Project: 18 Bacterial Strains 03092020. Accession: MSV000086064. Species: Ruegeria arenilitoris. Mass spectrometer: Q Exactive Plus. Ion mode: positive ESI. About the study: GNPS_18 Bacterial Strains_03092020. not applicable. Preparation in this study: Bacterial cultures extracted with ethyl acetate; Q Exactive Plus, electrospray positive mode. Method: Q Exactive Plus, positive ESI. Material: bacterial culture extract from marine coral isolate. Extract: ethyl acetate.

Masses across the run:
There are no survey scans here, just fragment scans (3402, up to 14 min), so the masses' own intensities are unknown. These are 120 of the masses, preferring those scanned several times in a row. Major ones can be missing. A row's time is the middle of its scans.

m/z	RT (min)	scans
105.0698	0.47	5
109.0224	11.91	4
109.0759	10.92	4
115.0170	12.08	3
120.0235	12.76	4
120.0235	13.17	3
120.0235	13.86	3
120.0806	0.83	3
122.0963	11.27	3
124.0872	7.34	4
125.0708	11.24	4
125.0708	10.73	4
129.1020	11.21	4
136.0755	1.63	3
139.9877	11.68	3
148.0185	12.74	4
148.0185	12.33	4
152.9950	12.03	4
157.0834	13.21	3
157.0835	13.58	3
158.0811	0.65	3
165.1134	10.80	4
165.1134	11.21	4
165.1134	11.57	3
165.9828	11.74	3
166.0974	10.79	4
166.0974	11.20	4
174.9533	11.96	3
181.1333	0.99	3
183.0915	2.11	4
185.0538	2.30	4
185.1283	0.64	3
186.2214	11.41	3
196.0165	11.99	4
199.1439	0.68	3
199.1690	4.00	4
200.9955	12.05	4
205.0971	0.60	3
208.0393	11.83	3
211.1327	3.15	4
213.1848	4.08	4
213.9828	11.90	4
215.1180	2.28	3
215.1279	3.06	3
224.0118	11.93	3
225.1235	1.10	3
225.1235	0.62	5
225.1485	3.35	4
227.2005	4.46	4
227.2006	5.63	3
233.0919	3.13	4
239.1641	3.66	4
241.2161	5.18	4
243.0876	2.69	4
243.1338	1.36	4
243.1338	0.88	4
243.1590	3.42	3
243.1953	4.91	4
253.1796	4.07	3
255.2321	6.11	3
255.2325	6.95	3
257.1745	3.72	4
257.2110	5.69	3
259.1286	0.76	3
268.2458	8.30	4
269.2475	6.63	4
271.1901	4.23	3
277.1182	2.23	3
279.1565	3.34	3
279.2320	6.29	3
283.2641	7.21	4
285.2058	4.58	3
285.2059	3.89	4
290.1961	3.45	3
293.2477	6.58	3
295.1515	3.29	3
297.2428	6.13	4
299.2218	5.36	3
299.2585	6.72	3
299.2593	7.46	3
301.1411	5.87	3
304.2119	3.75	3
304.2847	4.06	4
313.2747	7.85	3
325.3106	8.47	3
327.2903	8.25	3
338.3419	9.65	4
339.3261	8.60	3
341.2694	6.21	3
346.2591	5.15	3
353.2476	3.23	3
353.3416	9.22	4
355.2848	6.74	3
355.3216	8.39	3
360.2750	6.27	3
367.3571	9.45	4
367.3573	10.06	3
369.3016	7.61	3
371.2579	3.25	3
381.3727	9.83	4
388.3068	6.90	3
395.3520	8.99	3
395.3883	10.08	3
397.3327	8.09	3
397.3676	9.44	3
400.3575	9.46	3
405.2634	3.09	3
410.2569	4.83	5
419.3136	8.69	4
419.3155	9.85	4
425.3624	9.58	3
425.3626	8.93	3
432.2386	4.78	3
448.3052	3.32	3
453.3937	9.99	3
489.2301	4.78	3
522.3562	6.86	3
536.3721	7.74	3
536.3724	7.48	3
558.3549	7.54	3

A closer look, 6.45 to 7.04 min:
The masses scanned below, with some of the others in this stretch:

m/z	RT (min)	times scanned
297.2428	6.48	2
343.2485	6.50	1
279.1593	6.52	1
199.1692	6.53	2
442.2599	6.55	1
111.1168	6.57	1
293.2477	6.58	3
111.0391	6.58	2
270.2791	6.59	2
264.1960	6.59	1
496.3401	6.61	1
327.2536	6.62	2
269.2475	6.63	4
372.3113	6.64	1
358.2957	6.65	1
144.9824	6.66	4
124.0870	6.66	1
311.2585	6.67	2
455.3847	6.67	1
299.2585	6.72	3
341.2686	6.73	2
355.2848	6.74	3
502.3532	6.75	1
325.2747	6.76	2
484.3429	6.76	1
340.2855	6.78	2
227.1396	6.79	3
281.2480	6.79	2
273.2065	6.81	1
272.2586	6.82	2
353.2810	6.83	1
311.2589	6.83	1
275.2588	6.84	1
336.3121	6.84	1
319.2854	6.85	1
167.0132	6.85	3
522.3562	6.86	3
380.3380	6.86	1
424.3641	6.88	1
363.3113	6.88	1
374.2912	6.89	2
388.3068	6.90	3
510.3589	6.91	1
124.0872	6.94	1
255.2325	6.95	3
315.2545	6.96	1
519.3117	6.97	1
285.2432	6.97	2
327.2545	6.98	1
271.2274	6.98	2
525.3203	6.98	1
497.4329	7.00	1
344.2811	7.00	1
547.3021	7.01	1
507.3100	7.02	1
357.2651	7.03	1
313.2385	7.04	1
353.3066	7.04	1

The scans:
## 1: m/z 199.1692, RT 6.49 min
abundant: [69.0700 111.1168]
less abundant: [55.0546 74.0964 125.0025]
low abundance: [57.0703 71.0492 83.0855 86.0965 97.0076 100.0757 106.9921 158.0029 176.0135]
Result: Ion C12H23O2+, likely [M+H]+ of C12H22O2; structure open. Confidence 0.88.

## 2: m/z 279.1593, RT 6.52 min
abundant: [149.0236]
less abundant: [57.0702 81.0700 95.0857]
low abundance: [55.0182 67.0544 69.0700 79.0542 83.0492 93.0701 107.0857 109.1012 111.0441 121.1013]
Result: Ion C16H23O4+, likely [M+H]+ of C16H22O4; structure open. Confidence 0.97. Likely class: Benzene and substituted derivatives.

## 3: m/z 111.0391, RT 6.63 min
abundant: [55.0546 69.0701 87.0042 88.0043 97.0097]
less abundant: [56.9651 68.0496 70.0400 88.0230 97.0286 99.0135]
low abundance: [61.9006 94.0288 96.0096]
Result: No confident formula. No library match.

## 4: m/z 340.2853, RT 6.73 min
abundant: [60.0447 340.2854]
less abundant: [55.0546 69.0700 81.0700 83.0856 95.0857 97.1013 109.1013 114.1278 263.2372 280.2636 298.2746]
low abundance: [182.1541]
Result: Ion formula C20H38NO3+; adduct and structure open. Confidence 1.00.

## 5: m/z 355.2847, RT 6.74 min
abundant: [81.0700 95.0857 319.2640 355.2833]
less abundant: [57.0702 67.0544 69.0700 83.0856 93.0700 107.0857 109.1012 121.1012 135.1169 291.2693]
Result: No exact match. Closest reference: Neodihydroprotolichesterinic acid, CC1C(=O)OC(CCCCCCCCCC(C)(C)C)C1C(=O)O ([M+H]+ 327.2530), shifted by +28.0313 (+C2H4). Likely C21H38O4, observed as [M+H]+. The scaffold is a hypothesis.

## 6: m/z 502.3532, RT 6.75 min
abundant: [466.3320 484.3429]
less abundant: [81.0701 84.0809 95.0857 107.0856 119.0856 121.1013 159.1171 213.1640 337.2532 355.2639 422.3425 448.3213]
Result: Ion formula C30H48NO5+; adduct and structure open. Confidence 0.99. Likely class: Steroids and steroid derivatives.

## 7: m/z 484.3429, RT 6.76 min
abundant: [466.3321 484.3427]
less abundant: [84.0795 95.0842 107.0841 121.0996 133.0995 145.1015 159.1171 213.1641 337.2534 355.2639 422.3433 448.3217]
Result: Ion formula C30H46NO4+; adduct and structure open. Confidence 0.98.

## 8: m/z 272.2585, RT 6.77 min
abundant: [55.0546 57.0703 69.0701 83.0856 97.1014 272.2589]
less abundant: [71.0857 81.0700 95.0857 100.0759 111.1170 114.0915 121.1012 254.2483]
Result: Ion formula C16H34NO2+; adduct and structure open. Confidence 1.00.

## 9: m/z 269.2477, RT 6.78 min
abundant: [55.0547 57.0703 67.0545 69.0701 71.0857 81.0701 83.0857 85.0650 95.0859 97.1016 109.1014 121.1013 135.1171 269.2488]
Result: Ion formula C17H33O2+; adduct and structure open. Confidence 1.00. Likely class: Fatty Acyls.
Chance of each structure for C17H34O3 [M+H-H2O]+: methyl 7-hydroxyhexadecanoate, CCCCCCCCCC(O)CCCCCC(=O)OC (7%); methyl 10-hydroxyhexadecanoate, CCCCCCC(O)CCCCCCCCC(=O)OC (7%); methyl 8-hydroxyhexadecanoate, CCCCCCCCC(O)CCCCCCC(=O)OC (6%); methyl 6-hydroxyhexadecanoate, CCCCCCCCCCC(O)CCCCC(=O)OC (5%); methyl 9-hydroxyhexadecanoate, CCCCCCCC(O)CCCCCCCC(=O)OC (3%); something else (72%)

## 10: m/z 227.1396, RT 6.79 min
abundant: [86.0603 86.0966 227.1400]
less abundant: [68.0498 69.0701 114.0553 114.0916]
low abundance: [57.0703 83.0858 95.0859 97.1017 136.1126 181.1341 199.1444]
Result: Formula C11H18N2O3, ion [M+H]+. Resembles cyclo(L-Leu-L-4-Hyp) (CC(C)CC1NC(=O)C2CC(O)CN2C1=O) but not peak for peak; possibly an isomer. Class: Organic acids and derivatives / Carboxylic acids and derivatives.

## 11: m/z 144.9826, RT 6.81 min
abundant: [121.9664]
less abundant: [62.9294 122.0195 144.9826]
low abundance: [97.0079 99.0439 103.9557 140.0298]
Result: Reads as inorganic or metal-containing ion. Confidence 0.80.

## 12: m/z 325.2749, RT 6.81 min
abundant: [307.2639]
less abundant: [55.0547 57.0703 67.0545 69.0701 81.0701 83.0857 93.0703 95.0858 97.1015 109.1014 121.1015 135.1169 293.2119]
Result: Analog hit: FA 16:1 | [M+H-H2O]+ | delta +88.0524 | +C4H8O2. Ion formula C20H37O3+. The formula is firmer than the structure.

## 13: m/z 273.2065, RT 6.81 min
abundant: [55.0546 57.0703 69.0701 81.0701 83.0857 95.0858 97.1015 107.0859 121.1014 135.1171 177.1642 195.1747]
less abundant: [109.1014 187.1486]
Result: Ion formula C15H29O4+; adduct and structure open. Confidence 1.00. Likely class: Fatty Acyls.

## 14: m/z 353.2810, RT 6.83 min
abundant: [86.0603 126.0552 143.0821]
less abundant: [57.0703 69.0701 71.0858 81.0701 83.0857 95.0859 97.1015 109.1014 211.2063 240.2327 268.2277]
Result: Low-mass fragments fit 126.0552 C6H8NO2+, 95.0859 C7H11+, 86.0603 C4H8NO+, 69.0701 C5H9+, 57.0703 C4H9+. Formula candidates: C20H37N2O3+, score 0.45. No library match.

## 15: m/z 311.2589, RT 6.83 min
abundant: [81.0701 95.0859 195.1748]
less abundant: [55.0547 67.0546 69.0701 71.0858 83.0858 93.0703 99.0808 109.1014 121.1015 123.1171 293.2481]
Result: Ion formula C19H35O3+; adduct and structure open. Confidence 1.00.

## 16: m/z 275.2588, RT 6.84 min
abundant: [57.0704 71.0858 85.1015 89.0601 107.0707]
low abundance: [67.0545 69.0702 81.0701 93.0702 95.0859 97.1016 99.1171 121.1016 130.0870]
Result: Likely 2-(2-dodecoxyethoxy)ethanol, CCCCCCCCCCCCOCCOCCO or a close isomer (C16H34O3, [M+H]+). Confidence 0.76.

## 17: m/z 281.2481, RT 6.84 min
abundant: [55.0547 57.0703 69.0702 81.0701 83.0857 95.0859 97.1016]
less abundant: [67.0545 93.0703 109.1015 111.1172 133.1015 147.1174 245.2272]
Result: Ion formula C18H33O2+; adduct and structure open. Confidence 1.00.

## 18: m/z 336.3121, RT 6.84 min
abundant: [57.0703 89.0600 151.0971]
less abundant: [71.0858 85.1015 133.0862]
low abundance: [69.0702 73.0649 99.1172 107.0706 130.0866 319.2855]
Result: Likely Triethylene Glycol Monododecyl Ether, CCCCCCCCCCCCOCCOCCOCCO or a close isomer (C18H38O4, [M+NH4]+). Confidence 0.79. Likely class: Organooxygen compounds.

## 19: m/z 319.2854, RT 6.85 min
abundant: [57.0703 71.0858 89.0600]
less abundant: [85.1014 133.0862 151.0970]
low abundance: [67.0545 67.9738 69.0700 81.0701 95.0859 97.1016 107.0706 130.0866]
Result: Appears at about the same time as scan 18, and together they fit one molecule, C18H38O4, as [M+NH4]+ there and [M+H]+ here. C18H38O4, seen as [M+H]+. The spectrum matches Triethylene Glycol Monododecyl Ether, CCCCCCCCCCCCOCCOCCOCCO (MSI level 2). The spectrum does not place double bonds or branches.

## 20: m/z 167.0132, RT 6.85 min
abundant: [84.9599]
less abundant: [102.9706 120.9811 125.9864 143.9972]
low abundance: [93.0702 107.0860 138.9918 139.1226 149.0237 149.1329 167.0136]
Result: Reads as inorganic or metal-containing ion. Confidence 0.80.

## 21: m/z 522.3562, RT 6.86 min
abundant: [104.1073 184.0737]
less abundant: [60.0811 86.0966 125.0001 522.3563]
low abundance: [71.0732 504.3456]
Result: lysophosphatidylcholine; LPC 18:1; C26H52NO7P; [M+H]+. Double-bond position and branching are not determined.

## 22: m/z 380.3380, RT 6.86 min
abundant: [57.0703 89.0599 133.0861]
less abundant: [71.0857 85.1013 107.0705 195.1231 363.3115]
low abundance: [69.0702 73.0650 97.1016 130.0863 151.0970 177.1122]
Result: Precursor loses NH3 to 363.3115. Likely 3,6,9,12-Tetraoxatetracosan-1-ol, CCCCCCCCCCCCOCCOCCOCCOCCO or a close isomer (C20H42O5, [M+NH4]+). Confidence 0.80. Likely class: Organooxygen compounds.

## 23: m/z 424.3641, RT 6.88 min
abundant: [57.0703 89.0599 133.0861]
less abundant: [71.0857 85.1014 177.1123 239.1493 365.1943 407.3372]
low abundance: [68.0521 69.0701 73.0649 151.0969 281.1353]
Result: Tentatively Laureth-5, CCCCCCCCCCCCOCCOCCOCCOCCOCCO or a related isomer (C22H46O6, [M+NH4]+). Confidence 0.68. Likely class: Organooxygen compounds.

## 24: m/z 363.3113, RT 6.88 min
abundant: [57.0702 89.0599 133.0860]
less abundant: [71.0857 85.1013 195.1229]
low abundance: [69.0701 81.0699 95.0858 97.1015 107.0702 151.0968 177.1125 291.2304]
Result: Elutes with scan 22, and the two masses fit one molecule, C20H42O5, as [M+NH4]+ there and [M+H]+ here. C20H42O5, [M+H]+: 3,6,9,12-Tetraoxatetracosan-1-ol or an isomer (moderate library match). C(CCCCCC)CCCCCOCCOCCOCCOCCO Chain isomers are possible.

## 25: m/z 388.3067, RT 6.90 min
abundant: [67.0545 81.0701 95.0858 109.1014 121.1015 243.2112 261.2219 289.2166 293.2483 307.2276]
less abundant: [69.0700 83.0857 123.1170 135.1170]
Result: Ion C21H42NO5+, likely [M+NH4]+ of C21H38O5; structure open. Confidence 0.96.

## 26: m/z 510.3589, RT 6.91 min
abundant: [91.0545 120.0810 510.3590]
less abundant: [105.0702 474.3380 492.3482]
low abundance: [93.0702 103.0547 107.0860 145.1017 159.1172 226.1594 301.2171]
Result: Best ion formula, uncertain: C32H48NO4+. Confidence 0.77.

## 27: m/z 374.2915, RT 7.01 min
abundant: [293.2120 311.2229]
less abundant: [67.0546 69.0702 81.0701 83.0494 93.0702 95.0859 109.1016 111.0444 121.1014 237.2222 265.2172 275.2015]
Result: Ion C20H40NO5+, likely [M+NH4]+ of C20H36O5; structure open. Confidence 0.99.

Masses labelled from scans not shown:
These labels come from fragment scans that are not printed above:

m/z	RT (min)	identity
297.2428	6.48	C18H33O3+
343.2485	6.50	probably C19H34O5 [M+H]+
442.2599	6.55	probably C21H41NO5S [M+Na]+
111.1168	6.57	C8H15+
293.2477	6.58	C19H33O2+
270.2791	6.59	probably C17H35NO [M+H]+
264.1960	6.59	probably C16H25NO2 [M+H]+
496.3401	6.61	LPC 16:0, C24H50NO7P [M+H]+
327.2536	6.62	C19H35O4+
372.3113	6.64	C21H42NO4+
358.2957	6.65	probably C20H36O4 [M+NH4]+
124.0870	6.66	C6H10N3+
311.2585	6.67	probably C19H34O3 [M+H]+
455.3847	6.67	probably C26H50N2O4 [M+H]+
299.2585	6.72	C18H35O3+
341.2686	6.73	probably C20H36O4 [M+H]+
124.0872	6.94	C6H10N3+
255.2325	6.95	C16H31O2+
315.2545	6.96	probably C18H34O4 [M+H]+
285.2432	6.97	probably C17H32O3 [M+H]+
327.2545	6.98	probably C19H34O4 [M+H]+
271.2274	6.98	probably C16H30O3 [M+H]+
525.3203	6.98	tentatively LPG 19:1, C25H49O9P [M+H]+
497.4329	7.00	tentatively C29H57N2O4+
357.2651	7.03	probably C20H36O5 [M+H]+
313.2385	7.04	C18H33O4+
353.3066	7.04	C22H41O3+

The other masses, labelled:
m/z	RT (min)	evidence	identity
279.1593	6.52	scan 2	probably C16H22O4 [M+H]+
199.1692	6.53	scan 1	probably C12H22O2 [M+H]+
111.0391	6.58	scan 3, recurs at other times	unlabelled (perhaps background, or a peak's tail)
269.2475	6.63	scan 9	C17H33O2+
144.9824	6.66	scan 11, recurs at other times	probably an inorganic or metal-containing ion (perhaps background, or a peak's tail)
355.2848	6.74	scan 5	probably C21H38O4 [M+H]+
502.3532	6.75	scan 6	C30H48NO5+
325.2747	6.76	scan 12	C20H37O3+
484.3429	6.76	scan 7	C30H46NO4+
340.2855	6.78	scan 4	C20H38NO3+
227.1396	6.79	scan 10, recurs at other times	tentatively cyclo(L-Leu-L-4-Hyp) or an isomer, C11H18N2O3 [M+H]+ (perhaps background, or a peak's tail)
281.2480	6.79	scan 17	C18H33O2+
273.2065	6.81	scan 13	C15H29O4+
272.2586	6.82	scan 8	C16H34NO2+
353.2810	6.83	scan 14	unlabelled
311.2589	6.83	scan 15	C19H35O3+
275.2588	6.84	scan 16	likely 2-(2-dodecoxyethoxy)ethanol or an isomer, C16H34O3 [M+H]+, usually a lab contaminant
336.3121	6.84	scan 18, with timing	probably [M+NH4]+ of the molecule that gives 319.2854 (putatively Triethylene Glycol Monododecyl Ether or an isomer), usually a lab contaminant
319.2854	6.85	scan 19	putatively Triethylene Glycol Monododecyl Ether or an isomer, C18H38O4 [M+H]+, usually a lab contaminant
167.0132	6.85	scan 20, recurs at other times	probably an inorganic or metal-containing ion (perhaps background, or a peak's tail)
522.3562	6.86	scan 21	LPC 18:1, C26H52NO7P [M+H]+
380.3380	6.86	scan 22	likely 3,6,9,12-Tetraoxatetracosan-1-ol or an isomer, C20H42O5 [M+NH4]+, usually a lab contaminant
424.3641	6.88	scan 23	tentatively Laureth-5 or an isomer, C22H46O6 [M+NH4]+, usually a lab contaminant
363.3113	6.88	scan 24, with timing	probably [M+H]+ of the molecule that gives 380.3380 (likely 3,6,9,12-Tetraoxatetracosan-1-ol or an isomer), usually a lab contaminant
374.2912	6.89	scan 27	probably C20H36O5 [M+NH4]+
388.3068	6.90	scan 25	probably C21H38O5 [M+NH4]+
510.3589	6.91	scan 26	tentatively C32H48NO4+
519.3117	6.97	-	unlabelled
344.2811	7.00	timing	probably [M+NH4]+ of the molecule that gives 327.2545 (C19H34O4)
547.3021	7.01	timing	probably [M+Na]+ of the molecule that gives 525.3203 (tentatively LPG 19:1)
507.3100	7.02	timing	probably [M+H-H2O]+ of the molecule that gives 525.3203 (tentatively LPG 19:1)

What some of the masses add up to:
- At 6.85 min, 2 masses probably come from one molecule, putatively Triethylene Glycol Monododecyl Ether or an isomer (C18H38O4), usually a lab contaminant: 319.2854 [M+H]+ and 336.3121 [M+NH4]+.
- At 6.86 min, 2 masses probably come from one molecule, likely 3,6,9,12-Tetraoxatetracosan-1-ol or an isomer (C20H42O5), usually a lab contaminant: 380.3380 [M+NH4]+ and 363.3113 [M+H]+.
- At 6.98 min, 2 masses probably come from one molecule, C19H34O4: 327.2545 [M+H]+ and 344.2811 [M+NH4]+.
- At 6.98 min, 3 masses probably come from one molecule, tentatively LPG 19:1 (C25H49O9P): 525.3203 [M+H]+, 547.3021 [M+Na]+ and 507.3100 [M+H-H2O]+.